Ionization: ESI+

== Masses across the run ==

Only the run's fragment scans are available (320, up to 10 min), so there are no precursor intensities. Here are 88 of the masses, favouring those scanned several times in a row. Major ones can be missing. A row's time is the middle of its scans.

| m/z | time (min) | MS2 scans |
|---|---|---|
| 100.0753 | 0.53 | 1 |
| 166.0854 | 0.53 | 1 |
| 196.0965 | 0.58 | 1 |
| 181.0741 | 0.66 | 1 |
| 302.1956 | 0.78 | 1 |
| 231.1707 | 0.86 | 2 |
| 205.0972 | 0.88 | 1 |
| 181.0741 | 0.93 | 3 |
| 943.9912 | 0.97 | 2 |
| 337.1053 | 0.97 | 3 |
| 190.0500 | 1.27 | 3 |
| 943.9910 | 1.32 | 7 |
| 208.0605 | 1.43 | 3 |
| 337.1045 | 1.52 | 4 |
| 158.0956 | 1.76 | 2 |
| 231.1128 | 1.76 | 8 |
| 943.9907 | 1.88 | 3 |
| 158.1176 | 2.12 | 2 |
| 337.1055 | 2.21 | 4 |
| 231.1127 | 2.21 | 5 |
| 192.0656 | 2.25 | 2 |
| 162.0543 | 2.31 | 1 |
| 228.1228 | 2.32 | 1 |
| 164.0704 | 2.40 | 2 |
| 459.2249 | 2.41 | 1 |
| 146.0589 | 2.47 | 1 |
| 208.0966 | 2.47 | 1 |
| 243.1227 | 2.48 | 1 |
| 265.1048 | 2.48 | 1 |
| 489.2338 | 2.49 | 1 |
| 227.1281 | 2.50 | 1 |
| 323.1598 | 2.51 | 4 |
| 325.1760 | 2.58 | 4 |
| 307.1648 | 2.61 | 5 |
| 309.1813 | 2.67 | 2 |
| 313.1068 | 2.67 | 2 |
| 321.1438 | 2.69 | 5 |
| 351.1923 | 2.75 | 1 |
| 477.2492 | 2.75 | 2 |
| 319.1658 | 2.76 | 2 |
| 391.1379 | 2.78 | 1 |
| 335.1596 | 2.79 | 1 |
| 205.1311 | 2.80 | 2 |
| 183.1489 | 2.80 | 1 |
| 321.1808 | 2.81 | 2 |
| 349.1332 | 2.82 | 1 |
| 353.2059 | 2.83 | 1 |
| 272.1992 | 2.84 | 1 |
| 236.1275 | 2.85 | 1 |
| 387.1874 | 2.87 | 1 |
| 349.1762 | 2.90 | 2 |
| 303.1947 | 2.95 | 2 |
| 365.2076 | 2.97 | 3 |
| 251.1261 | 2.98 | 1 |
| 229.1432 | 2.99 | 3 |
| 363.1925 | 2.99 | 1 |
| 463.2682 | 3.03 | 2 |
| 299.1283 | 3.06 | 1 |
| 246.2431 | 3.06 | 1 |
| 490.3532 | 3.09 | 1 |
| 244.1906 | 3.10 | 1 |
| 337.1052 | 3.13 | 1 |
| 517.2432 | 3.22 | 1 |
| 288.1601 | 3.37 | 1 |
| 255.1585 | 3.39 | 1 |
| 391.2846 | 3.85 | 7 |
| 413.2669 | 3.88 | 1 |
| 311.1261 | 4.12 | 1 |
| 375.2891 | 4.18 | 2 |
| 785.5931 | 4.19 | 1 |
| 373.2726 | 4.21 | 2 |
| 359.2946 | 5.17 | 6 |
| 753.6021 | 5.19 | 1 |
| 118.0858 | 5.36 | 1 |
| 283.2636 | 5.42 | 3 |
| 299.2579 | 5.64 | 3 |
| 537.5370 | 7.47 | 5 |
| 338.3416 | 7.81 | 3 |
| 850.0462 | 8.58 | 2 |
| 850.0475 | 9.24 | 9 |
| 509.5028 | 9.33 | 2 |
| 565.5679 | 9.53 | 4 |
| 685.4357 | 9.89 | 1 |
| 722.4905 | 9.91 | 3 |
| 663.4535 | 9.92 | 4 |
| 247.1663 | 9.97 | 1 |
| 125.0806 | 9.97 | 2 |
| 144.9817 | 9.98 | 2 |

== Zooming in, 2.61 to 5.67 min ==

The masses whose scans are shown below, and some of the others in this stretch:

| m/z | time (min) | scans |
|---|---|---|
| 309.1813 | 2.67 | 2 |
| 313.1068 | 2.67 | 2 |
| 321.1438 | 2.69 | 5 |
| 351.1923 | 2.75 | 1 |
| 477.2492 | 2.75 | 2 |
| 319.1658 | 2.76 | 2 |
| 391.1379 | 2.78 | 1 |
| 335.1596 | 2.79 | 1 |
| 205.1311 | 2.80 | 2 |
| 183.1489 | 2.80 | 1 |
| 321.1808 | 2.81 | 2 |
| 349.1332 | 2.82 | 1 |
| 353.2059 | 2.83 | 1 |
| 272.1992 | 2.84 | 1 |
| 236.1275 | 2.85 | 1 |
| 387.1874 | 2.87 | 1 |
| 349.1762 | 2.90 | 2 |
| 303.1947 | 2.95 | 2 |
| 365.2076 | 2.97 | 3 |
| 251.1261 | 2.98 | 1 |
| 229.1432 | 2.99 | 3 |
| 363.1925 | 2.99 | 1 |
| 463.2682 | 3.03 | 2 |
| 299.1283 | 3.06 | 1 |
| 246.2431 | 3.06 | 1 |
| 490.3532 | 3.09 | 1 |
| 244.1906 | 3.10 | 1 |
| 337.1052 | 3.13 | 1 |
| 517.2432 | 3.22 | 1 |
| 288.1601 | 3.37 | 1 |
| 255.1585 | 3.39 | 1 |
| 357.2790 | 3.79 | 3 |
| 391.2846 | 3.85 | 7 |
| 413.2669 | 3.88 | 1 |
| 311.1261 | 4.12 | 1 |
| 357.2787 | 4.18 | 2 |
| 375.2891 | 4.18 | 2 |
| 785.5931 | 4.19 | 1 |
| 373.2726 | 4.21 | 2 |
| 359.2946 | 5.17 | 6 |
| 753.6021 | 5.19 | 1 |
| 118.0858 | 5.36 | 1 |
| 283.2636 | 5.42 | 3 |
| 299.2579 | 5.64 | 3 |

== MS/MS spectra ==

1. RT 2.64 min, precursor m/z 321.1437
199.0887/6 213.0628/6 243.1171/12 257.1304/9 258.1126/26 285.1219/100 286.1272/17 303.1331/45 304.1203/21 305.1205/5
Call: Ion C16H21N2O5+, likely [M+H]+ of C16H20N2O5; structure open. This scan alone may not settle the call.
Chance of each structure for C16H20N2O5 [M+H]+: 5-(3-carboxypropanoylamino)-2-piperidin-1-ylbenzoic acid, O=C(O)CCC(=O)Nc1ccc(N2CCCCC2)c(C(=O)O)c1: 0.16 | Cc1ncc(CO)c(Cc2nc(C)c(O)c(CO)c2CO)c1O: 0.11 | other: 0.73
Fragment ions: 303.1331 C16H19N2O4+ (H2O lost) | 285.1219 C16H17N2O3+ (2 H2O lost) | 258.1126 C15H16NO3+ (CH5NO2 lost)

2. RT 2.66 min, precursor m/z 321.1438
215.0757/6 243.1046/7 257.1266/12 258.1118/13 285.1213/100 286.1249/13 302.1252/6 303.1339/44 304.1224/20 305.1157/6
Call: Ion C16H21N2O5+, likely [M+H]+ of C16H20N2O5; structure open.
Chance of each structure for C16H20N2O5 [M+H]+: 5-(3-carboxypropanoylamino)-2-piperidin-1-ylbenzoic acid, O=C(O)CCC(=O)Nc1ccc(N2CCCCC2)c(C(=O)O)c1: 0.21 | Cc1ncc(CO)c(Cc2nc(C)c(O)c(CO)c2CO)c1O: 0.04 | other: 0.75
Fragment ions: 303.1339 C16H19N2O4+ (H2O lost) | 285.1213 C16H17N2O3+ (2 H2O lost) | 258.1118 C15H16NO3+ (CH5NO2 lost) | 257.1266 C15H17N2O2+ (CH2O2 + H2O lost)

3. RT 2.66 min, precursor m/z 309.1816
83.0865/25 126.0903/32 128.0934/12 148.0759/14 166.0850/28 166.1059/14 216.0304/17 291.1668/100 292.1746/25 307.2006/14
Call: The ion is C16H25N2O4+. This scan alone may not settle the call.

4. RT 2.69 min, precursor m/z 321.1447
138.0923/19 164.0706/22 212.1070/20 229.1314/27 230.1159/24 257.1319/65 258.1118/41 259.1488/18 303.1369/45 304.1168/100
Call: Ion formula probably C16H21N2O5+.
Fragment ions: 304.1168 C16H18NO5+ (NH3 lost) | 258.1118 C15H16NO3+ (CH5NO2 lost) | 230.1159 C14H16NO2+ (C2H5NO3 lost) | 212.1070 C14H14NO+ (C2H7NO4 lost) | 164.0706 C9H10NO2+ (C7H11NO3 lost) | 138.0923 C8H12NO+ (C8H9NO4 lost)

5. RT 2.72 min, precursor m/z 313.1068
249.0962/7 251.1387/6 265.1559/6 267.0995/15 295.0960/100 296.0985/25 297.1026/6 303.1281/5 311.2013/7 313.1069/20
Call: Ion C18H17O5+, likely [M+H]+ of C18H16O5; structure open.
Fragment ions: 313.1069 precursor | 295.0960 C18H15O4+ (H2O lost) | 267.0995 C17H15O3+ (CH2O2 lost)

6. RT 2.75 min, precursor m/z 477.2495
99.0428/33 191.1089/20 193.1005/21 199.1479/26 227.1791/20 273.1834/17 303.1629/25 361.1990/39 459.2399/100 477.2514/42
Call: Ion C26H37O8+, likely [M+H]+ of C26H36O8; structure open. This scan alone may not settle the call.
Fragment ions: 477.2514 precursor | 459.2399 C26H35O7+ (H2O lost) | 361.1990 C21H29O5+ (C5H8O3 lost) | 273.1834 C18H25O2+ | 227.1791 C17H23+ | 199.1479 C15H19+ | 193.1005 C15H13+

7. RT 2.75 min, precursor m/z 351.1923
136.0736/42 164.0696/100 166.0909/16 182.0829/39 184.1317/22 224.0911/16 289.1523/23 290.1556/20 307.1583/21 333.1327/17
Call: Ion formula probably C18H27N2O5+.
Fragment ions: 289.1523 C16H21N2O3+ (C2H6O2 lost) | 224.0911 C11H14NO4+ (C7H13NO lost) | 182.0829 C12H10N2+• | 164.0696 C9H10NO2+ (C9H17NO3 lost)

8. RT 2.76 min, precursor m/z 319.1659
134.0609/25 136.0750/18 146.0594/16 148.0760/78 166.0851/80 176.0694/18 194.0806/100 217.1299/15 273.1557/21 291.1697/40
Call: Ion C17H23N2O4+, likely [M+H]+ of C17H22N2O4; structure open.
Fragment ions: 291.1697 C16H23N2O3+ (CO lost) | 194.0806 C10H12NO3+ (C7H11NO lost) | 176.0694 C10H10NO2+ (C7H13NO2 lost) | 166.0851 C9H12NO2+ (C8H11NO2 lost) | 148.0760 C9H10NO+ (C8H13NO3 lost) | 146.0594 C9H8NO+ (C8H15NO3 lost) | 136.0750 C8H10NO+ (C9H13NO3 lost) | 134.0609 C8H8NO+ (C9H15NO3 lost)

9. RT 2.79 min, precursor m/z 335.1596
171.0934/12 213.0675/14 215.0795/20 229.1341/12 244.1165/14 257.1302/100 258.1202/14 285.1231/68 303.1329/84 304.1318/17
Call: Ion formula probably C17H23N2O5+.
Fragment ions: 303.1329 C16H19N2O4+ (CH4O lost) | 285.1231 C16H17N2O3+ | 258.1202 C11H18N2O5+• | 244.1165 C11H18NO5+ (C6H5N lost) | 229.1341 C14H17N2O+ (C3H6O4 lost) | 215.0795 C9H13NO5+•

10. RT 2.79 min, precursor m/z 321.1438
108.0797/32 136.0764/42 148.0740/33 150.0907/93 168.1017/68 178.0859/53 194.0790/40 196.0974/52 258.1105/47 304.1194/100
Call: Ion formula probably C16H21N2O5+.
Fragment ions: 304.1194 C16H18NO5+ (NH3 lost) | 258.1105 C15H16NO3+ (CH5NO2 lost) | 196.0974 C10H14NO3+ (C6H7NO2 lost) | 178.0859 C10H12NO2+ (C6H9NO3 lost) | 168.1017 C9H14NO2+ (C7H7NO3 lost) | 150.0907 C9H12NO+ (C7H9NO4 lost) | 136.0764 C8H10NO+ (C8H11NO4 lost) | 108.0797 C7H10N+

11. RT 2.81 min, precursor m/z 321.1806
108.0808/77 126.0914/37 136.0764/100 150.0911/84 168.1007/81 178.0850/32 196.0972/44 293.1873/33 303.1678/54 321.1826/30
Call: Ion formula probably C17H25N2O4+.
Fragment ions: 321.1826 precursor | 293.1873 C16H25N2O3+ (CO lost) | 196.0972 C10H14NO3+ (C7H11NO lost) | 178.0850 C10H12NO2+ (C7H13NO2 lost) | 168.1007 C9H14NO2+ (C8H11NO2 lost) | 150.0911 C9H12NO+ (C8H13NO3 lost) | 136.0764 C8H10NO+ (C9H15NO3 lost) | 126.0914 C7H12NO+ (C10H13NO3 lost) | 108.0808 C7H10N+

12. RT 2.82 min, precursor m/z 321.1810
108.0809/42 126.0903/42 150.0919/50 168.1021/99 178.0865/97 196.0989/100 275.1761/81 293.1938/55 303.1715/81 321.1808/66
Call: Ion C17H25N2O4+, likely [M+H]+ of C17H24N2O4; structure open.
Fragment ions: 321.1808 precursor | 303.1715 C17H23N2O3+ (H2O lost) | 275.1761 C16H23N2O2+ (CH2O2 lost) | 178.0865 C10H12NO2+ (C7H13NO2 lost) | 168.1021 C9H14NO2+ (C8H11NO2 lost) | 150.0919 C9H12NO+ (C8H13NO3 lost) | 126.0903 C7H12NO+ (C10H13NO3 lost) | 108.0809 C7H10N+

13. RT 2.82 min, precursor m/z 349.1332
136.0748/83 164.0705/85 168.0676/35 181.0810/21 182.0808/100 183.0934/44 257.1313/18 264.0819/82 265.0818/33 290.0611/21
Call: [M+H]+ of C16H20N4O3S, probably Torasemide, Cc1cccc(Nc2ccncc2S(=O)(=O)NC(=O)NC(C)C)c1.
Chance of each structure for C16H20N4O3S [M+H]+: Torasemide, Cc1cccc(Nc2ccncc2S(=O)(=O)NC(=O)NC(C)C)c1: 0.78 | 1-[[4-(3-methylanilino)-3-pyridinyl]sulfonyl]-3-propylurea, CCCNC(=O)NS(=O)(=O)c1cnccc1Nc1cccc(C)c1: 0.07 | Cc1ccc(Nc2ccncc2S(=O)(=O)NC(=O)NC(C)C)cc1: 0.05 | other: 0.10
Fragment ions: 290.0611 C13H12N3O3S+ (C3H9N lost) | 264.0819 C14H16O3S+• | 182.0808 C9H12NO3+ (C7H9N3S lost) | 164.0705 C9H10NO2+ (C7H11N3OS lost) | 136.0748 C8H10NO+

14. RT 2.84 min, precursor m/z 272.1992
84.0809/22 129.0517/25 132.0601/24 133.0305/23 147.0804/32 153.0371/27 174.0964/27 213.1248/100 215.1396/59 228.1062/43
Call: Losses from the precursor: C3H9N to 213.1248. Low-mass fragments fit 84.0809 C5H10N+. No formula scored well. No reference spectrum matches.

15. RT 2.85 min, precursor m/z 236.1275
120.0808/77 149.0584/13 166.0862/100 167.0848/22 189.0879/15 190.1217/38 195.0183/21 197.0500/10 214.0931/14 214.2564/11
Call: Ion formula probably C13H18NO3+. Likely class: Carboxylic acids and derivatives.
Chance of each structure for C13H17NO3 [M+H]+: 2-(2-methylpropanoylamino)-3-phenylpropanoic acid, CC(C)C(=O)NC(Cc1ccccc1)C(=O)O: 0.29 | Phe-C4:0, CCCC(=O)NC(Cc1ccccc1)C(=O)O: 0.16 | other: 0.55
Fragment ions: 190.1217 C12H16NO+ (CH2O2 lost) | 166.0862 C9H12NO2+ (C4H6O lost) | 120.0808 C8H10N+ (C5H8O3 lost)

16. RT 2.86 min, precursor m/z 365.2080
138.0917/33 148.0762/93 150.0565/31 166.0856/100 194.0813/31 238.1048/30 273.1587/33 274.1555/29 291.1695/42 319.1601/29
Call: Ion formula probably C19H29N2O5+. This scan alone may not settle the call.
Fragment ions: 291.1695 C16H23N2O3+ (C3H6O2 lost) | 274.1555 C17H22O3+• | 273.1587 C16H21N2O2+ (C3H8O3 lost) | 194.0813 C10H12NO3+ (C9H17NO2 lost) | 166.0856 C9H12NO2+ (C10H17NO3 lost) | 148.0762 C9H10NO+ | 138.0917 C8H12NO+

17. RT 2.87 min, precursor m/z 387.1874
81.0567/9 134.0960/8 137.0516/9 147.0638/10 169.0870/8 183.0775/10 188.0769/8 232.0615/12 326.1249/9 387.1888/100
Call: Ion formula probably C19H28N2NaO5+. This ion alone may not settle the call.

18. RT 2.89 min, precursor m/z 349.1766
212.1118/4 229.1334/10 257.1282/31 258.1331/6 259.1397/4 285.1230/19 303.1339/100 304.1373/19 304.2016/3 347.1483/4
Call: Ion formula probably C18H25N2O5+.
Fragment ions: 303.1339 C16H19N2O4+ (C2H6O lost) | 285.1230 C16H17N2O3+ | 257.1282 C15H17N2O2+ (C3H8O3 lost) | 229.1334 C14H17N2O+ (C4H8O4 lost)

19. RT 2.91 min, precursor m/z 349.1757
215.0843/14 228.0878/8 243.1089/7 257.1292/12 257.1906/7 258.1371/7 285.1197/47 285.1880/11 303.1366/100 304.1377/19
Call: Ion formula probably C18H25N2O5+. This scan alone may not settle the call.

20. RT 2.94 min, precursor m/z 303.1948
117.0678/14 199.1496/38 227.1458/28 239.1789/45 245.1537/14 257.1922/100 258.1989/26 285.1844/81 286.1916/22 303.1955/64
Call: The ion is C19H27O3+. This scan alone may not settle the call.

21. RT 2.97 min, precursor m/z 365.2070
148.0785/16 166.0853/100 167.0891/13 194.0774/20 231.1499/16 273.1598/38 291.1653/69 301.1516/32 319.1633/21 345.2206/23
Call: Ion formula probably C19H29N2O5+. This scan alone may not settle the call.

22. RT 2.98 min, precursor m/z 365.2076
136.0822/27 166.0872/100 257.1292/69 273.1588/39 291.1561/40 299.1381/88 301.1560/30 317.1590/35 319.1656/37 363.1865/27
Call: Ion formula probably C19H29N2O5+. This scan alone may not settle the call.

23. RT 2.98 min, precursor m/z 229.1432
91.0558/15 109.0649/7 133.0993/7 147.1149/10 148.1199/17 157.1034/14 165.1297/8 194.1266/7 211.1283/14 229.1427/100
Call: Ion formula probably C12H21O4+.

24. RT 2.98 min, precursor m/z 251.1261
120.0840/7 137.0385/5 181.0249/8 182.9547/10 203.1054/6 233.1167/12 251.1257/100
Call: Ion formula probably C12H20NaO4+.

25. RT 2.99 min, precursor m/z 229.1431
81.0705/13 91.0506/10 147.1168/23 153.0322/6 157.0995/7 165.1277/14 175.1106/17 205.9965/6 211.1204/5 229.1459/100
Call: Losses from the precursor: 3 H2O to 175.1106, CH2O2 + H2O to 165.1277. Low-mass fragments fit 165.1277 C11H17O+, 81.0705 C6H9+. Candidate ion formulas, none certain: C12H21O4+, score 0.45. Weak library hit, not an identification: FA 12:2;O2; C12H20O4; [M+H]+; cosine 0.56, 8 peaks.

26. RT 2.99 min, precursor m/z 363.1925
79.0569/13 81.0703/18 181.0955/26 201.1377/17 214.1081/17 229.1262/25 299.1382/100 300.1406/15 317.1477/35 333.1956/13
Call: Losses from the precursor: C6H10O5 to 201.1377. Low-mass fragments fit 81.0703 C6H9+. No formula scored well. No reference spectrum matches.

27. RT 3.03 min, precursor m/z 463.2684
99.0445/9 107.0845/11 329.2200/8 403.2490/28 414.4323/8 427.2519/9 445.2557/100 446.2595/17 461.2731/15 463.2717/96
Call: Ion formula probably C26H39O7+.
Fragment ions: 463.2717 precursor | 445.2557 C26H37O6+ (H2O lost) | 403.2490 C24H35O5+ (C2H4O2 lost) | 107.0845 C8H11+ | 99.0445 C5H7O2+

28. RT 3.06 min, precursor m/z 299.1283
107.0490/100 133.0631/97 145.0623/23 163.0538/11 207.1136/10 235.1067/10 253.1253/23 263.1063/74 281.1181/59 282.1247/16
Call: [M+H]+ of C18H18O4; best candidate, uncertain: Enterolactone, O=C1OCC(Cc2cccc(O)c2)C1Cc1cccc(O)c1. Likely class: Furanoid lignans.
Chance of each structure for C18H18O4 [M+H]+: Enterolactone, O=C1OCC(Cc2cccc(O)c2)C1Cc1cccc(O)c1: 0.58 | 3,4-bis[(4-hydroxyphenyl)methyl]oxolan-2-one, O=C1OCC(Cc2ccc(O)cc2)C1Cc1ccc(O)cc1: 0.04 | other: 0.38
Fragment ions: 282.1247 C18H18O3+• | 281.1181 C18H17O3+ (H2O lost) | 263.1063 C18H15O2+ (2 H2O lost) | 163.0538 C13H7+ (C5H12O4 lost) | 107.0490 C7H7O+ (C11H12O3 lost)

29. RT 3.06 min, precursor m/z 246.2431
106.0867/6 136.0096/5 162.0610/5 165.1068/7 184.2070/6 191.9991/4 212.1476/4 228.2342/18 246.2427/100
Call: The ion is C14H32NO2+.

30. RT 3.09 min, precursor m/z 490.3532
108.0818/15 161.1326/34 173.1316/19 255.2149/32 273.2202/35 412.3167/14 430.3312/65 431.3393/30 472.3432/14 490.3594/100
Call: Losses from the precursor: H2O to 472.3432, C2H4O2 to 430.3312. Low-mass fragments fit 161.1326 C12H17+, 108.0818 C7H10N+. No formula scored well. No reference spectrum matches.

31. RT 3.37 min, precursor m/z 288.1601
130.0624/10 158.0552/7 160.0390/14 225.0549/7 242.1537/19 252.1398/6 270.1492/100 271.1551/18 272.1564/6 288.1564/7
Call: Ion C17H22NO3+, likely [M+H]+ of C17H21NO3; structure open.
Fragment ions: 288.1564 precursor | 270.1492 C17H20NO2+ (H2O lost) | 242.1537 C16H20NO+ (CH2O2 lost) | 160.0390 C9H6NO2+ (C8H16O lost)

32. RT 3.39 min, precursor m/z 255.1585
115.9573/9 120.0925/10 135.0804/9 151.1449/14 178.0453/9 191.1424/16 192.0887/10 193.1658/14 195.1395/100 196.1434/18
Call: Ion formula probably C14H23O4+.

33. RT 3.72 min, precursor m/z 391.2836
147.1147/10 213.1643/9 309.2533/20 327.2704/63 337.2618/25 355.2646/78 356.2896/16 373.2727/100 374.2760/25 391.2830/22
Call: The ion is C24H39O4+.
Fragment ions: 391.2830 precursor | 373.2727 C24H37O3+ (H2O lost) | 355.2646 C24H35O2+ (2 H2O lost) | 213.1643 C16H21+ (C8H18O4 lost)

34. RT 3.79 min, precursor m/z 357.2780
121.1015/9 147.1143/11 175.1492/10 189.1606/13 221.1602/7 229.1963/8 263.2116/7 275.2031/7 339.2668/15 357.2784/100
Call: Ion formula probably C24H37O2+.

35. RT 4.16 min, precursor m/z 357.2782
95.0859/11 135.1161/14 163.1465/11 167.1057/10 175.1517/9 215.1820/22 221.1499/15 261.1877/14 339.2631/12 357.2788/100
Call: The ion is C24H37O2+.

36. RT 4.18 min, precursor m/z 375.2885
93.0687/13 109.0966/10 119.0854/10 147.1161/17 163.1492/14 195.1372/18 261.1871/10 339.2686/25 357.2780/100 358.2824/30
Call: Tentatively ChenoDeoxyCholic acid, CC(CCC(=O)O)C1CCC2C3C(O)CC4CC(O)CCC4(C)C3CCC12C or a related isomer (C24H40O4, [M+H-H2O]+). Likely class: Steroids and steroid derivatives.
Fragment ions: 357.2780 C24H37O2+ (H2O lost) | 339.2686 C24H35O+ (2 H2O lost) | 195.1372 C12H19O2+ (C12H20O lost) | 147.1161 C11H15+ | 119.0854 C9H11+ | 93.0687 C7H9+

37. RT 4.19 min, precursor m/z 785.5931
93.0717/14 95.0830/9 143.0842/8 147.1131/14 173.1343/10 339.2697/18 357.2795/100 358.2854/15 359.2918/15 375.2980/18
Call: Comes out with scan 36, and the two masses fit one molecule, C24H40O4, as [M+H-H2O]+ there and [2M+H]+ here. So this ion is probably C48H81O8+.
Fragment ions: 359.2918 C24H39O2+ | 357.2795 C24H37O2+ | 339.2697 C24H35O+

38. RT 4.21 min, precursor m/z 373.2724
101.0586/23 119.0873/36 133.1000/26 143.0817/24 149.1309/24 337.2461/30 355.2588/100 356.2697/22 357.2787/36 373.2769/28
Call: The ion is C24H37O3+.

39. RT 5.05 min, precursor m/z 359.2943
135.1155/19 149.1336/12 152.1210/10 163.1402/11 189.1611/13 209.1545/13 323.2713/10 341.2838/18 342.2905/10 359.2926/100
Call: The ion is C24H39O2+. This scan alone may not settle the call.

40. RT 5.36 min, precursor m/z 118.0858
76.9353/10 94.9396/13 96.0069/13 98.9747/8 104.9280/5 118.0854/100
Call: Ion formula probably C5H12NO2+.

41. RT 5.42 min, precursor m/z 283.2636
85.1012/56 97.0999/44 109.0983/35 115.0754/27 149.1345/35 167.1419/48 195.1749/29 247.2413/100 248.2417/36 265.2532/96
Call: The ion is C18H35O2+.

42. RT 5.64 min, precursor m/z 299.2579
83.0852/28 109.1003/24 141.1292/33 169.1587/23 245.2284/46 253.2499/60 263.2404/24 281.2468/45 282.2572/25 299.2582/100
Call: Ion formula probably C18H35O3+. This scan alone may not settle the call.

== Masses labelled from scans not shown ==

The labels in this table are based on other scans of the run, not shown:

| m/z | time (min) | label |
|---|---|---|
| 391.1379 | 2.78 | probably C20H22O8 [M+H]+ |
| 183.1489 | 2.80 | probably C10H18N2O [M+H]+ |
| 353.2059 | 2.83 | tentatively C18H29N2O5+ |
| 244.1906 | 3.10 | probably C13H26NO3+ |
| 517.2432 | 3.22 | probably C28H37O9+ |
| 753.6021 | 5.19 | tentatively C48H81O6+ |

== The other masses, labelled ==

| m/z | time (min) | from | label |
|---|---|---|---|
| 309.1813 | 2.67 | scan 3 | probably C16H25N2O4+ |
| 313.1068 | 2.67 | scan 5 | probably C18H16O5 [M+H]+ |
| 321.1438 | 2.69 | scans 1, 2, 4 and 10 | probably C16H20N2O5 [M+H]+ |
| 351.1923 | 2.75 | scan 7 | tentatively C18H27N2O5+ |
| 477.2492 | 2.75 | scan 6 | probably C26H36O8 [M+H]+ |
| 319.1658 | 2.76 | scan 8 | probably C17H22N2O4 [M+H]+ |
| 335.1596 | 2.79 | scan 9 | tentatively C17H23N2O5+ |
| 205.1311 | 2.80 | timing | probably [M+Na]+ of the molecule that gives 183.1489 (C10H18N2O) |
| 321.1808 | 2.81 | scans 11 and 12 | probably C17H24N2O4 [M+H]+ |
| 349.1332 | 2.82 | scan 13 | likely Torasemide, C16H20N4O3S [M+H]+ |
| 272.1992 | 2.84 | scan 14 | unlabelled |
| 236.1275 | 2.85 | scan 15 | tentatively C13H18NO3+ |
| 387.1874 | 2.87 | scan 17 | tentatively C19H28N2NaO5+ |
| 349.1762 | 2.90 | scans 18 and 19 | tentatively C18H25N2O5+ |
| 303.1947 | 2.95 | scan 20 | probably C19H27O3+ |
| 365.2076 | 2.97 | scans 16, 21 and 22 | tentatively C19H29N2O5+ |
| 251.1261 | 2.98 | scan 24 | tentatively C12H20NaO4+ |
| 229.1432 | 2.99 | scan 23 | tentatively C12H21O4+ |
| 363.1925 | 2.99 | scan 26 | unlabelled |
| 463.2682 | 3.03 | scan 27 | tentatively C26H39O7+ |
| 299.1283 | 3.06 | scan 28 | tentatively Enterolactone, C18H18O4 [M+H]+ |
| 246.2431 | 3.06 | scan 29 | probably C14H32NO2+ |
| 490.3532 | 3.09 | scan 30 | unlabelled |
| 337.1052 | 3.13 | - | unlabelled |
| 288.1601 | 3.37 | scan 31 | probably C17H21NO3 [M+H]+ |
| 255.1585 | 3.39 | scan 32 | tentatively C14H23O4+ |
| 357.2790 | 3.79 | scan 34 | tentatively C24H37O2+ |
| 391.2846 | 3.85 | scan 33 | C24H39O4+ |
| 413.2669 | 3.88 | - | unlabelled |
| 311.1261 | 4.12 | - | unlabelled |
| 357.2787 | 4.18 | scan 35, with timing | probably [M+H-2H2O]+ of the molecule that gives 375.2891 (tentatively ChenoDeoxyCholic acid or an isomer) |
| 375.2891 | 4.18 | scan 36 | tentatively ChenoDeoxyCholic acid or an isomer, C24H40O4 [M+H-H2O]+ |
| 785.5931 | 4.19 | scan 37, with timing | probably [2M+H]+ of the molecule that gives 375.2891 (tentatively ChenoDeoxyCholic acid or an isomer) |
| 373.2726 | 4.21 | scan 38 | probably C24H37O3+ |
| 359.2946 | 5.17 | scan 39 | probably C24H39O2+ |
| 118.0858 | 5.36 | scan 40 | tentatively C5H12NO2+ |
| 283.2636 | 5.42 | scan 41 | probably C18H35O2+ |
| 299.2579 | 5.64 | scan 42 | tentatively C18H35O3+ |

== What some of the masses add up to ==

- At 2.80 min, 2 masses probably come from one molecule, C10H18N2O: 183.1489 [M+H]+ and 205.1311 [M+Na]+.
- At 4.18 min, 3 masses probably come from one molecule, tentatively ChenoDeoxyCholic acid or an isomer (C24H40O4): 375.2891 [M+H-H2O]+, 357.2787 [M+H-2H2O]+ and 785.5931 [2M+H]+.